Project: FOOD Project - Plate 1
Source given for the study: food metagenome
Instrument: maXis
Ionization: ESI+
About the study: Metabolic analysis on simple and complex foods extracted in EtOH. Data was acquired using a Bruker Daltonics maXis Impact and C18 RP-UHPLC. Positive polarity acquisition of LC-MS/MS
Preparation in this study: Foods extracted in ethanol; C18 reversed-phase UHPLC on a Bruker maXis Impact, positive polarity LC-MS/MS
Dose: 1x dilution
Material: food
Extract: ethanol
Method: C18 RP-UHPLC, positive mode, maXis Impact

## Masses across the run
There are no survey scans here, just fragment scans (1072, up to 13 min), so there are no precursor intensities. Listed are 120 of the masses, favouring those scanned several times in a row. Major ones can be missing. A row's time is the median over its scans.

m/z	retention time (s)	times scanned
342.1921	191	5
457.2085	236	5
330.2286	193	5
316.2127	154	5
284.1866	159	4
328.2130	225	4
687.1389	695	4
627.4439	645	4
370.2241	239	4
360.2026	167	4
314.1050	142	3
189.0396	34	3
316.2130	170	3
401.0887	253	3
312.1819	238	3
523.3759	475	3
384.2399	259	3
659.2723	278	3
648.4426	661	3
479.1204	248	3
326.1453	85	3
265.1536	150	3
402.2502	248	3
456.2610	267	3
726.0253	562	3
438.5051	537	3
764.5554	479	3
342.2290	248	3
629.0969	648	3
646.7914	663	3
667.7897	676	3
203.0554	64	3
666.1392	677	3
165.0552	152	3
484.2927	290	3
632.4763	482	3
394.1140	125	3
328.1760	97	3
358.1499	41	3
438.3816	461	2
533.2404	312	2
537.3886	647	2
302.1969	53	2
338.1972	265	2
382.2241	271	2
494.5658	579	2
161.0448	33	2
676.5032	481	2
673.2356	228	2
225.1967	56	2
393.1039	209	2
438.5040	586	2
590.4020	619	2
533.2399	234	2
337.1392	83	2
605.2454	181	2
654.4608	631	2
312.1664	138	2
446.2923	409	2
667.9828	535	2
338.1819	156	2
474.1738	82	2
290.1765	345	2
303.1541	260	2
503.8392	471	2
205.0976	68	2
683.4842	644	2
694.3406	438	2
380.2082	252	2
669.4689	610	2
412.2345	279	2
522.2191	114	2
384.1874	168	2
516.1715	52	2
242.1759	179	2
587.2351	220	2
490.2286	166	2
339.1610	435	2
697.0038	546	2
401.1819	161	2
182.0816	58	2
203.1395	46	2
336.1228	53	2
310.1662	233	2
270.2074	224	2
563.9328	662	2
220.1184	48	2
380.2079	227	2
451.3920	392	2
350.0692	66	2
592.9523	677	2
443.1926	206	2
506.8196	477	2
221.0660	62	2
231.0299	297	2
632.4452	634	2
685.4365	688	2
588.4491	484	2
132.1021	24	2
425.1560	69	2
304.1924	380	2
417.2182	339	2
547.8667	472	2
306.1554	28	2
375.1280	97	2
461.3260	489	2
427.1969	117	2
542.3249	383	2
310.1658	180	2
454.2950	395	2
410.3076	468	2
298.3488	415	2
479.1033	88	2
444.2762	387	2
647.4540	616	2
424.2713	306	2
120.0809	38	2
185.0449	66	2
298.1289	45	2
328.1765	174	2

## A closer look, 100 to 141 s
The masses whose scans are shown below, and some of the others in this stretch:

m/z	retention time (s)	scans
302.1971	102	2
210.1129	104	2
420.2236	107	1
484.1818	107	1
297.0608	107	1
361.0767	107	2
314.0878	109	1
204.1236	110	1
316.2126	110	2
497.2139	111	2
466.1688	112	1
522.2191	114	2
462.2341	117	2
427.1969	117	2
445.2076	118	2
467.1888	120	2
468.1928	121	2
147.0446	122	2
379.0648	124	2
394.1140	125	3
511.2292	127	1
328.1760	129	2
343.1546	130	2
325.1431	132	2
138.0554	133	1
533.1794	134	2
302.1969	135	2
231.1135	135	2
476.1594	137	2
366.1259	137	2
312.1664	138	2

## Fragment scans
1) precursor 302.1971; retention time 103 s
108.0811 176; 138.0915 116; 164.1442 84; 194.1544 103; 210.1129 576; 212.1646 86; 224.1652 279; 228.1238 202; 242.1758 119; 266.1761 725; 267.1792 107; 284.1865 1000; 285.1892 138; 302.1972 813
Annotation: Ion C15H28NO5+, likely [M+H]+ of C15H27NO5; structure open.
Peaks:
  302.1972 precursor
  284.1865 C15H26NO4+ (loss of H2O)
  266.1761 C15H24NO3+ (loss of 2 H2O)
  242.1758 C13H24NO3+ (loss of C2H4O2)
  228.1238 C11H18NO4+ (loss of C4H10O)
  224.1652 C13H22NO2+ (loss of C2H6O3)
  212.1646 C12H22NO2+ (loss of C3H6O3)
  194.1544 C12H20NO+
  164.1442 C11H18N+
  138.0915 C8H12NO+
  108.0811 C7H10N+

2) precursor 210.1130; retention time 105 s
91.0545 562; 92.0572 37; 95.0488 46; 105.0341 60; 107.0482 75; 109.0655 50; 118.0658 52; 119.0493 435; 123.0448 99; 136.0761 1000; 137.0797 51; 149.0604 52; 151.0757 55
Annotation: Best structure, with high confidence: Tyrosine ethyl ester, CCOC(=O)C(N)Cc1ccc(O)cc1 (C11H15NO3, [M+H]+).
Peaks:
  151.0757 C9H11O2+ (loss of C2H5NO)
  149.0604 C9H9O2+ (loss of C2H7NO)
  136.0761 C8H10NO+ tyrosine immonium
  123.0448 C7H7O2+ (loss of C4H9NO)
  119.0493 C8H7O+ (loss of C3H9NO2)
  118.0658 C8H8N+ (loss of C3H8O3)
  109.0655 C7H9O+ from *Cc1ccc(O)cc1
  105.0341 C7H5O+
  95.0488 C6H7O+ from *c1ccc(O)cc1
  91.0545 C7H7+ benzyl/tropylium
Candidates for C11H15NO3 [M+H]+, with the chance of each:
  Tyrosine ethyl ester, CCOC(=O)C(N)Cc1ccc(O)cc1 (93%)
  other (7%)

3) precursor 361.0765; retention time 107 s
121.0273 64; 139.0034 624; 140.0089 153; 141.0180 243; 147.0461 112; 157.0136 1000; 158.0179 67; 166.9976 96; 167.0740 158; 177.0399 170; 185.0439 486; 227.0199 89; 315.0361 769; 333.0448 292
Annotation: Losses from the precursor: C2H4 to 333.0448, C2H6O to 315.0361, C6H8O6 to 185.0439. Candidate ion formulas, none certain: C13H12F3N4O5+, score 0.11.

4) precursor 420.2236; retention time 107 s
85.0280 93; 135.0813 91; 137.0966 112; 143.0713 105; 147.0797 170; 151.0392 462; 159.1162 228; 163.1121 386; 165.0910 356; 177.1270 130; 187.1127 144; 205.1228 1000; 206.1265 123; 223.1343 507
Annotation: Ion C19H34NO9+, likely [M+NH4]+ of C19H30O9; structure open.
Peaks:
  223.1343 C13H19O3+
  205.1228 C13H17O2+
  187.1127 C13H15O+
  177.1270 C12H17O+
  165.0910 C10H13O2+
  163.1121 C11H15O+
  151.0392 C8H7O3+
  143.0713 C7H11O3+
  137.0966 C9H13O+
  135.0813 C9H11O+
  85.0280 C4H5O2+

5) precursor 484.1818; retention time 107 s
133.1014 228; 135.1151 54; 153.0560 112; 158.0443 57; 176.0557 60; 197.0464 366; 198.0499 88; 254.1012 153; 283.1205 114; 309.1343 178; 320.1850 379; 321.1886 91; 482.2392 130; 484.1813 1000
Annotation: Small ions: 153.0560 C8H9O3+, 133.1014 C10H13+.

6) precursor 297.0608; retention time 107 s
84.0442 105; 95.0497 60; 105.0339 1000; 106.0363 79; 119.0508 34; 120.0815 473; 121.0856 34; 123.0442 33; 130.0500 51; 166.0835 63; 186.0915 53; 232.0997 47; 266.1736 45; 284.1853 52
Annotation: Small ions: 130.0500 C5H8NO3+, 84.0442 C4H6NO+.

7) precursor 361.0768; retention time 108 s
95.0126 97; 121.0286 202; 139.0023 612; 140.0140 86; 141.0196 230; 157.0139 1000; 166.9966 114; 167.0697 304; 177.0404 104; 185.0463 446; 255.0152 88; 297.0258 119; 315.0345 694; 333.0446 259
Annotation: Losses from the precursor: C2H4 to 333.0446, C2H6O to 315.0345. Small ions: 141.0196 C6H5O4+, 95.0126 C5H3O2+. Candidate ion formulas, none certain: C13H12F3N4O5+, score 0.11.

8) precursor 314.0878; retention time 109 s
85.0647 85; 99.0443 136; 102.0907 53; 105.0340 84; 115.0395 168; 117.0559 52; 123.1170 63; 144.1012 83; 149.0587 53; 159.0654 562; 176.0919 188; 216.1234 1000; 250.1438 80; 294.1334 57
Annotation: Small ions: 117.0559 C5H9O3+, 115.0395 C5H7O3+.

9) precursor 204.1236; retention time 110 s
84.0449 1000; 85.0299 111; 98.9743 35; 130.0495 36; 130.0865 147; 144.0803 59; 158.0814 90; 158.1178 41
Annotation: Composition C9H18NO4+; not identified further.
Peaks:
  158.1178 C8H16NO2+ (loss of CH2O2)
  158.0814 C7H12NO3+ (loss of C2H6O)
  130.0865 C6H12NO2+ (loss of C3H6O2)
  85.0299 C4H5O2+
  84.0449 C4H6NO+

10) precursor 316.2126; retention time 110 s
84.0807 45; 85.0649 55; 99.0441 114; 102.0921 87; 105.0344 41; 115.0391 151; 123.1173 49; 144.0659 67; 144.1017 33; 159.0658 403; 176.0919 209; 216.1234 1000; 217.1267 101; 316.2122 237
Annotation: Tentatively COC(=O)CCC(=O)OCCN1C(C)(C)CC(O)CC1(C)C (C16H29NO5, [M+H]+).
Peaks:
  316.2122 precursor
  216.1234 C10H18NO4+
  176.0919 C7H14NO4+
  159.0658 C7H11O4+
  144.0659 C6H10NO3+
  123.1173 C9H15+
  115.0391 C5H7O3+
  105.0344 C7H5O+
  102.0921 C5H12NO+
  99.0441 C5H7O2+
  85.0649 C5H9O+
  84.0807 C5H10N+
Candidates for C16H29NO5 [M+H]+, with the chance of each:
  COC(=O)CCC(=O)OCCN1C(C)(C)CC(O)CC1(C)C (65%)
  C=C(CC(=O)OC)OOCCN1C(C)(C)CC(O)CC1(C)C (6%)
  COC(=O)CCC(=O)OCCN1C(C)(C)CCC(O)C1(C)C (3%)
  other (26%)

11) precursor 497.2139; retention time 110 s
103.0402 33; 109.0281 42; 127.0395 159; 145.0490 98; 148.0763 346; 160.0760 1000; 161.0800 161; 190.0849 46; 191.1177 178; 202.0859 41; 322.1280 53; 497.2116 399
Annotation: Ion C23H33N2O10+, likely [M+H]+ of C23H32N2O10; structure open.
Peaks:
  497.2116 precursor
  202.0859 C12H12NO2+
  191.1177 C11H15N2O+
  160.0760 C10H10NO+
  148.0763 C9H10NO+
  145.0490 C6H9O4+
  127.0395 C6H7O3+
  109.0281 C6H5O2+
Candidates for C23H32N2O10 [M+H]+, with the chance of each:
  CNCCc1c[nH]c2ccc(OC3OC(COC(=O)CC(C)(O)CC(=O)O)C(O)C(O)C3O)cc12 (in silico) (18%)
  other (82%)

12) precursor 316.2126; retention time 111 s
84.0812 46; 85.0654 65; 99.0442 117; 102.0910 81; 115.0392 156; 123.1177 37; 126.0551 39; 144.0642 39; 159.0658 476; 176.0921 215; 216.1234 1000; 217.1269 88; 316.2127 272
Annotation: Tentatively COC(=O)CCC(=O)OCCN1C(C)(C)CC(O)CC1(C)C (C16H29NO5, [M+H]+).
Peaks:
  316.2127 precursor
  216.1234 C10H18NO4+
  176.0921 C7H14NO4+
  159.0658 C7H11O4+
  115.0392 C5H7O3+
  102.0910 C5H12NO+
  99.0442 C5H7O2+
  85.0654 C5H9O+
  84.0812 C5H10N+
Candidates for C16H29NO5 [M+H]+, with the chance of each:
  COC(=O)CCC(=O)OCCN1C(C)(C)CC(O)CC1(C)C (65%)
  C=C(CC(=O)OC)OOCCN1C(C)(C)CC(O)CC1(C)C (6%)
  COC(=O)CCC(=O)OCCN1C(C)(C)CCC(O)C1(C)C (3%)
  other (26%)

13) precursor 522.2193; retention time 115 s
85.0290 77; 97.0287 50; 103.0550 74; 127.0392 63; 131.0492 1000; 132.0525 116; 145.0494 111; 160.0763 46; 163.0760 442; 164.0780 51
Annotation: Ion C22H36NO13+, likely [M+NH4]+ of C22H32O13; structure open.
Peaks:
  163.0760 C10H11O2+
  160.0763 C10H10NO+
  145.0494 C6H9O4+
  131.0492 C9H7O+
  127.0392 C6H7O3+
  103.0550 C8H7+
  97.0287 C5H5O2+
  85.0290 C4H5O2+

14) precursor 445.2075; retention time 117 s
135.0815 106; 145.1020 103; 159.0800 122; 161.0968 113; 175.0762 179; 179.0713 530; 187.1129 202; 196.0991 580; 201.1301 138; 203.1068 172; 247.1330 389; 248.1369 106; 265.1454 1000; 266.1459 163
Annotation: [M+H]+ of C21H32O10; a weak lead is dihydrophaseic acid 4-O-glucoside, CC(C=CC1(O)C2(C)COC1(C)CC(OC1OC(CO)C(O)C(O)C1O)C2)=CC(=O)O or something close to it.
Peaks:
  265.1454 C15H21O4+
  247.1330 C15H19O3+
  203.1068 C13H15O2+
  187.1129 C13H15O+
  179.0713 C10H11O3+
  175.0762 C11H11O2+
  161.0968 C11H13O+
  159.0800 C11H11O+
  145.1020 C11H13+
  135.0815 C9H11O+

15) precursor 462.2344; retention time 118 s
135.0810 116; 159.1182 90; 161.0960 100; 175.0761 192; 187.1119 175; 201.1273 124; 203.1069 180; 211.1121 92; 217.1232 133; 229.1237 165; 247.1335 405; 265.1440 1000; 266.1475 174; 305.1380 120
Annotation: Comes out with scan 14, and the two masses fit one molecule, C21H32O10, as [M+H]+ there and [M+NH4]+ here. So this ion is probably C21H36NO10+.
Peaks:
  265.1440 C15H21O4+
  247.1335 C15H19O3+
  229.1237 C15H17O2+
  217.1232 C14H17O2+
  211.1121 C15H15O+
  203.1069 C13H15O2+
  201.1273 C14H17O+
  187.1119 C13H15O+
  175.0761 C11H11O2+
  161.0960 C11H13O+
  159.1182 C12H15+
  135.0810 C9H11O+
Candidates for C21H32O10 [M+NH4]+, with the chance of each:
  dihydrophaseic acid 4-O-glucoside, CC(C=CC1(O)C2(C)COC1(C)CC(OC1OC(CO)C(O)C(O)C1O)C2)=CC(=O)O (27%)
  CC1C2(OC3OC(CO)C(O)C(O)C3O)CC34CC(=O)OC3(CC(O)C4C)C1(C)CO2 (5%)
  other (68%)

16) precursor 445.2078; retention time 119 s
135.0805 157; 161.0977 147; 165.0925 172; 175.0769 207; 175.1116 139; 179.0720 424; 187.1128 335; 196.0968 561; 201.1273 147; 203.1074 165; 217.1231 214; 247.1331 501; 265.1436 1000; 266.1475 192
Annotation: [M+H]+ of C21H32O10; a weak lead is dihydrophaseic acid 4-O-glucoside, CC(C=CC1(O)C2(C)COC1(C)CC(OC1OC(CO)C(O)C(O)C1O)C2)=CC(=O)O or something close to it.
Peaks:
  265.1436 C15H21O4+
  247.1331 C15H19O3+
  217.1231 C14H17O2+
  203.1074 C13H15O2+
  201.1273 C14H17O+
  187.1128 C13H15O+
  179.0720 C10H11O3+
  175.1116 C12H15O+
  175.0769 C11H11O2+
  165.0925 C10H13O2+
  161.0977 C11H13O+
  135.0805 C9H11O+

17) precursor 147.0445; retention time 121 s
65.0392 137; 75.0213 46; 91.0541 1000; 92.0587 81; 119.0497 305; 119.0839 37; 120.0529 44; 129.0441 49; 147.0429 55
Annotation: Composition C9H7O2+; not identified further.
Peaks:
  147.0429 precursor
  119.0497 C8H7O+ (loss of CO)
  91.0541 C7H7+ (loss of C2O2)
  65.0392 C5H5+ (loss of C4H2O2)

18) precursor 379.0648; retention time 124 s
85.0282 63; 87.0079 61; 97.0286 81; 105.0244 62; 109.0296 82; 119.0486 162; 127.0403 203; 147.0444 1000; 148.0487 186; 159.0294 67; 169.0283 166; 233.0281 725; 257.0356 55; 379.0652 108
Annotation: Tentatively Coumaroyl + C6H9O8, O=C(C=Cc1ccc(O)cc1)OC(C(=O)O)C(O)C(O)C(O)C(=O)O (C15H16O10, [M+Na]+).
Peaks:
  379.0652 precursor
  233.0281 C6H10NaO8+
  159.0294 C6H7O5+
  147.0444 C9H7O2+
  127.0403 C6H7O3+
  119.0486 C8H7O+
  109.0296 C6H5O2+
  97.0286 C5H5O2+
  87.0079 C3H3O3+
  85.0282 C4H5O2+
Candidates for C15H16O10 [M+Na]+, with the chance of each:
  Coumaroyl + C6H9O8, O=C(C=Cc1ccc(O)cc1)OC(C(=O)O)C(O)C(O)C(O)C(=O)O (63%)
  other (37%)

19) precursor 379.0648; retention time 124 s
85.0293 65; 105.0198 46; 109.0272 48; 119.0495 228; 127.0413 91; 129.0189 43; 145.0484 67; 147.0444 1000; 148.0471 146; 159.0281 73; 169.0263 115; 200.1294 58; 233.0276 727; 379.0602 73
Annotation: Tentatively Coumaroyl + C6H9O8, O=C(C=Cc1ccc(O)cc1)OC(C(=O)O)C(O)C(O)C(O)C(=O)O (C15H16O10, [M+Na]+).
Peaks:
  233.0276 C6H10NaO8+
  169.0263 C9H6NaO2+
  159.0281 C4H8NaO5+
  147.0444 C9H7O2+
  145.0484 C4H10NaO4+
  129.0189 C5H5O4+
  119.0495 C8H7O+
  109.0272 C4H6NaO2+
  105.0198 C3H5O4+
  85.0293 C4H5O2+
Candidates for C15H16O10 [M+Na]+, with the chance of each:
  Coumaroyl + C6H9O8, O=C(C=Cc1ccc(O)cc1)OC(C(=O)O)C(O)C(O)C(O)C(=O)O (64%)
  other (36%)

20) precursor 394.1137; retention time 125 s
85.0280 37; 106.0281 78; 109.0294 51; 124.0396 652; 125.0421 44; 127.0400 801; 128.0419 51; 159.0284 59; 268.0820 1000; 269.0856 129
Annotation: Ion C18H20NO9+, likely [M+H]+ of C18H19NO9; structure open.
Peaks:
  268.0820 C12H14NO6+
  159.0284 C6H7O5+
  127.0400 C6H7O3+
  124.0396 C6H6NO2+
  109.0294 C6H5O2+
  106.0281 C6H4NO+
Candidates for C18H19NO9 [M+H]+, with the chance of each:
  Cc1occc(=O)c1OC1OC(COC(=O)c2cccnc2)C(O)C(O)C1O (in silico) (23%)
  other (77%)

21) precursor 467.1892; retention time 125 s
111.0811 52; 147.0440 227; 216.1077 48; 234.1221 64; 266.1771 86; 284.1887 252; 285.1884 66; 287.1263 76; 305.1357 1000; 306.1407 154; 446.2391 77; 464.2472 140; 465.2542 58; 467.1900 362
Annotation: Comes out with scan 14, and the two masses fit one molecule, C21H32O10, as [M+H]+ there and [M+Na]+ here. So this ion is probably C21H32NaO10+.
Peaks:
  467.1900 precursor
  305.1357 C15H22NaO5+
  287.1263 C15H20NaO4+
  147.0440 C9H7O2+
  111.0811 C7H11O+

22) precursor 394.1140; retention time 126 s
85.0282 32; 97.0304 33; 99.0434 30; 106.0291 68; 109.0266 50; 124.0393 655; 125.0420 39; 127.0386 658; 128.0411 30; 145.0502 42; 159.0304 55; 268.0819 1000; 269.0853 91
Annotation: Ion C18H20NO9+, likely [M+H]+ of C18H19NO9; structure open.
Peaks:
  268.0819 C12H14NO6+
  159.0304 C6H7O5+
  145.0502 C6H9O4+
  127.0386 C6H7O3+
  124.0393 C6H6NO2+
  106.0291 C6H4NO+
Candidates for C18H19NO9 [M+H]+, with the chance of each:
  Cc1occc(=O)c1OC1OC(COC(=O)c2cccnc2)C(O)C(O)C1O (in silico) (23%)
  other (77%)

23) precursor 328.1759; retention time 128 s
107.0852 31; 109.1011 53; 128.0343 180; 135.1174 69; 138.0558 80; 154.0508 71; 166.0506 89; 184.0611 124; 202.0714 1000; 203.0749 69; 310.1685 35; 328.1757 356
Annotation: Ion C16H26NO6+, likely [M+H]+ of C16H25NO6; structure open.
Peaks:
  328.1757 precursor
  202.0714 C8H12NO5+
  184.0611 C8H10NO4+
  166.0506 C8H8NO3+
  154.0508 C7H8NO3+
  138.0558 C7H8NO2+
  135.1174 C10H15+
  128.0343 C5H6NO3+
  109.1011 C8H13+

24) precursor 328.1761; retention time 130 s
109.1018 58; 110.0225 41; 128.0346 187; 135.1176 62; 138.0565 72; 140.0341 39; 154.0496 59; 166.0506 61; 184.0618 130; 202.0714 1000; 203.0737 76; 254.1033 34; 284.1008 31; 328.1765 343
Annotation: Ion C16H26NO6+, likely [M+H]+ of C16H25NO6; structure open.
Peaks:
  328.1765 precursor
  202.0714 C8H12NO5+
  184.0618 C8H10NO4+
  166.0506 C8H8NO3+
  154.0496 C7H8NO3+
  138.0565 C7H8NO2+
  135.1176 C10H15+
  128.0346 C5H6NO3+
  109.1018 C8H13+

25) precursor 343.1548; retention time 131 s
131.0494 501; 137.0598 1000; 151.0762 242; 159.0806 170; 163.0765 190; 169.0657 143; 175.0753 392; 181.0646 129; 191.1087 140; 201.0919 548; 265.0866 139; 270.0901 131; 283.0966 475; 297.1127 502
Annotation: Composition C20H23O5+; not identified further.
Peaks:
  297.1127 C18H17O4+ (loss of C2H6O)
  283.0966 C17H15O4+ (loss of C3H8O)
  270.0901 C16H14O4+•
  265.0866 C17H13O3+
  201.0919 C13H13O2+
  191.1087 C12H15O2+
  181.0646 C13H9O+
  175.0753 C11H11O2+
  169.0657 C12H9O+
  163.0765 C10H11O2+
  159.0806 C11H11O+
  151.0762 C9H11O2+
  137.0598 C8H9O2+
  131.0494 C9H7O+

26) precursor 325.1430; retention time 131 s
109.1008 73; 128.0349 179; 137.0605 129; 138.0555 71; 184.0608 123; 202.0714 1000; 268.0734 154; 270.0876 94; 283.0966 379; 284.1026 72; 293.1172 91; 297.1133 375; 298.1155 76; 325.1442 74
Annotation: Losses from the precursor: C3H6 to 283.0966.

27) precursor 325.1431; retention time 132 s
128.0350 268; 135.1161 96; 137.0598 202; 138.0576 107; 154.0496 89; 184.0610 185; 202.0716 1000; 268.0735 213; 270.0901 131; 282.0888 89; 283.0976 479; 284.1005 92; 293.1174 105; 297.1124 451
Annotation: Tentative composition C20H21O4+. Another ion of the same compound would help confirm this.
Peaks:
  297.1124 C18H17O4+ (loss of C2H4)
  293.1174 C19H17O3+ (loss of CH4O)
  283.0976 C17H15O4+ (loss of C3H6)
  270.0901 C16H14O4+•
  268.0735 C16H12O4+•
  137.0598 C8H9O2+

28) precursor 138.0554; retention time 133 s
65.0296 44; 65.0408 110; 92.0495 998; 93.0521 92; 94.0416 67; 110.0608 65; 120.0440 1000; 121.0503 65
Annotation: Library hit: 2-Aminobenzoic acid; C7H7NO2; [M+H]+; Nc1ccccc1C(=O)O. The isomer 2-Pyridylacetic acid (O=C(O)Cc1ccccn1) fits about as well.
Peaks:
  120.0440 C7H6NO+ (loss of H2O)
  110.0608 C6H8NO+ (loss of CO)
  92.0495 C6H6N+ (loss of CH2O2)

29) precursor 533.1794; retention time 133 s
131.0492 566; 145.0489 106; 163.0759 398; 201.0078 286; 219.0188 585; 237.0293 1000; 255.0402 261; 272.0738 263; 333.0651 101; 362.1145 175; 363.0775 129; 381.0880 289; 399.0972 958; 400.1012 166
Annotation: Unassigned.

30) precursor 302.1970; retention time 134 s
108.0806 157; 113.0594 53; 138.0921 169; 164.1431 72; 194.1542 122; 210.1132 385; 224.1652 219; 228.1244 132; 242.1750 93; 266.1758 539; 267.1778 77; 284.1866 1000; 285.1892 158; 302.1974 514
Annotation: Ion C15H28NO5+, likely [M+H]+ of C15H27NO5; structure open.
Peaks:
  302.1974 precursor
  284.1866 C15H26NO4+ (loss of H2O)
  266.1758 C15H24NO3+ (loss of 2 H2O)
  242.1750 C13H24NO3+ (loss of C2H4O2)
  228.1244 C11H18NO4+ (loss of C4H10O)
  224.1652 C13H22NO2+ (loss of C2H6O3)
  194.1542 C12H20NO+
  164.1431 C11H18N+
  138.0921 C8H12NO+
  113.0594 C6H9O2+
  108.0806 C7H10N+

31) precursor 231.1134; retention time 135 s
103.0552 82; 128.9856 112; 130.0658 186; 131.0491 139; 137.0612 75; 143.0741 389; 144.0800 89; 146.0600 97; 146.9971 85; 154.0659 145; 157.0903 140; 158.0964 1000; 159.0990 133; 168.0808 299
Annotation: Level 3: C13H14N2O2 | [M+H]+ | Tetrahydroharman-3-carboxylic acid or isomer | CC1NC(C(=O)O)Cc2c1[nH]c1ccccc21.
Peaks:
  168.0808 C12H10N+ (loss of CH5NO2)
  158.0964 C11H12N+ (loss of C2H3NO2)
  157.0903 C11H11N+•
  154.0659 C11H8N+ (loss of C2H7NO2)
  146.0600 C9H8NO+ (loss of C4H7NO)
  143.0741 C10H9N+•
  130.0658 C9H8N+

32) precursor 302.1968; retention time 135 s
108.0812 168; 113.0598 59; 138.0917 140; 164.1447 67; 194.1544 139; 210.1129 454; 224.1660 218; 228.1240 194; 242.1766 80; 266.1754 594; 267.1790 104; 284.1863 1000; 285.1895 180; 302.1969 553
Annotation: Ion C15H28NO5+, likely [M+H]+ of C15H27NO5; structure open.
Peaks:
  302.1969 precursor
  284.1863 C15H26NO4+ (loss of H2O)
  266.1754 C15H24NO3+ (loss of 2 H2O)
  242.1766 C13H24NO3+ (loss of C2H4O2)
  228.1240 C11H18NO4+ (loss of C4H10O)
  224.1660 C13H22NO2+ (loss of C2H6O3)
  194.1544 C12H20NO+
  164.1447 C11H18N+
  138.0917 C8H12NO+
  113.0598 C6H9O2+
  108.0812 C7H10N+

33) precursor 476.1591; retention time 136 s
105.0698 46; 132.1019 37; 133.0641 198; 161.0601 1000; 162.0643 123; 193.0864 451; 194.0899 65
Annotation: Tentative composition C20H30NO10S+.
Peaks:
  193.0864 C11H13O3+
  161.0601 C10H9O2+
  105.0698 C8H9+

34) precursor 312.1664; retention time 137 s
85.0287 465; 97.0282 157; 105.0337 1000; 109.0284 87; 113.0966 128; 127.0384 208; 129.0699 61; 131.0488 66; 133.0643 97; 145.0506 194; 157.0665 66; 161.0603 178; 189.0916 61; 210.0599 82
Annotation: Candidate ion formulas, none certain: C12H26NO8+, score 0.66. If right, neutral C12H22O8, [M+NH4]+. Under C12H26NO8+: assigned ions: 161.0603 C10H9O2+, 157.0665 C11H9O+, 145.0506 C6H9O4+, 133.0643 C9H9O+, 131.0488 C9H7O+, 129.0699 C10H9+, 127.0384 C6H7O3+, 113.0966 C7H13O+, 109.0284 C6H5O2+, 105.0337 C7H5O+, 97.0282 C5H5O2+, 85.0287 C4H5O2+.

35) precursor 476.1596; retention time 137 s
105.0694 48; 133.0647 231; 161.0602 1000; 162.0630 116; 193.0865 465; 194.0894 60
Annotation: Tentative composition C20H30NO10S+.
Peaks:
  193.0865 C11H13O3+
  161.0602 C10H9O2+
  133.0647 C9H9O+
  105.0694 C8H9+

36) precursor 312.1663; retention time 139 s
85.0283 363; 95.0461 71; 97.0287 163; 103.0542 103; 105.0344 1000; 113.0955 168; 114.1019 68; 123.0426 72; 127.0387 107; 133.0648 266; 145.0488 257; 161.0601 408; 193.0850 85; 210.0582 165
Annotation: Small ions: 114.1019 C5H12N3+, 103.0542 C8H7+, 85.0283 C4H5O2+.

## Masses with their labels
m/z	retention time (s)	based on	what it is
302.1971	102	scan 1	probably C15H27NO5 [M+H]+
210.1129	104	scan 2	Tyrosine ethyl ester, C11H15NO3 [M+H]+
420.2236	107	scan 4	probably C19H30O9 [M+NH4]+
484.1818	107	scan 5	unknown
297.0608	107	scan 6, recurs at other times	unknown (perhaps background, or a peak's tail)
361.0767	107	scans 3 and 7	unknown
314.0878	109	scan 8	unknown
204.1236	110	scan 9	C9H18NO4+
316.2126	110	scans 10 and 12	tentatively COC(=O)CCC(=O)OCCN1C(C)(C)CC(O)CC1(C)C, C16H29NO5 [M+H]+, usually a lab contaminant
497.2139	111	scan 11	probably C23H32N2O10 [M+H]+
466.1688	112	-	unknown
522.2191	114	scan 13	probably C22H32O13 [M+NH4]+
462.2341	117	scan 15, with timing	probably [M+NH4]+ of the molecule that gives 445.2076 (tentatively dihydrophaseic acid 4-O-glucoside or an isomer)
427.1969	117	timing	probably [M+H-H2O]+ of the molecule that gives 445.2076 (tentatively dihydrophaseic acid 4-O-glucoside or an isomer)
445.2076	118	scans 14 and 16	tentatively dihydrophaseic acid 4-O-glucoside or an isomer, C21H32O10 [M+H]+
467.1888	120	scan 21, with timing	probably [M+Na]+ of the molecule that gives 445.2076 (tentatively dihydrophaseic acid 4-O-glucoside or an isomer)
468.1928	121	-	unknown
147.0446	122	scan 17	C9H7O2+
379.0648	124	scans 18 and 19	tentatively Coumaroyl + C6H9O8, C15H16O10 [M+Na]+
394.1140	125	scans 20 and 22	probably C18H19NO9 [M+H]+
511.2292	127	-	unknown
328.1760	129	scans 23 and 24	probably C16H25NO6 [M+H]+
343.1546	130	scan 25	C20H23O5+
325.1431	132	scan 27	tentatively C20H21O4+
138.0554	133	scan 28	putatively 2-Aminobenzoic acid or an isomer, C7H7NO2 [M+H]+
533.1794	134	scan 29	unknown
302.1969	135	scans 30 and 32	probably C15H27NO5 [M+H]+
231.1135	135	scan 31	tentatively Tetrahydroharman-3-carboxylic acid or an isomer, C13H14N2O2 [M+H]+
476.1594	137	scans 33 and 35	tentatively C20H30NO10S+
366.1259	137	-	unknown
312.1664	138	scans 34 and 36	unknown

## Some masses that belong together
- At 118 s, 4 masses probably come from one molecule, tentatively dihydrophaseic acid 4-O-glucoside or an isomer (C21H32O10): 445.2076 [M+H]+, 467.1888 [M+Na]+, 462.2341 [M+NH4]+ and 427.1969 [M+H-H2O]+.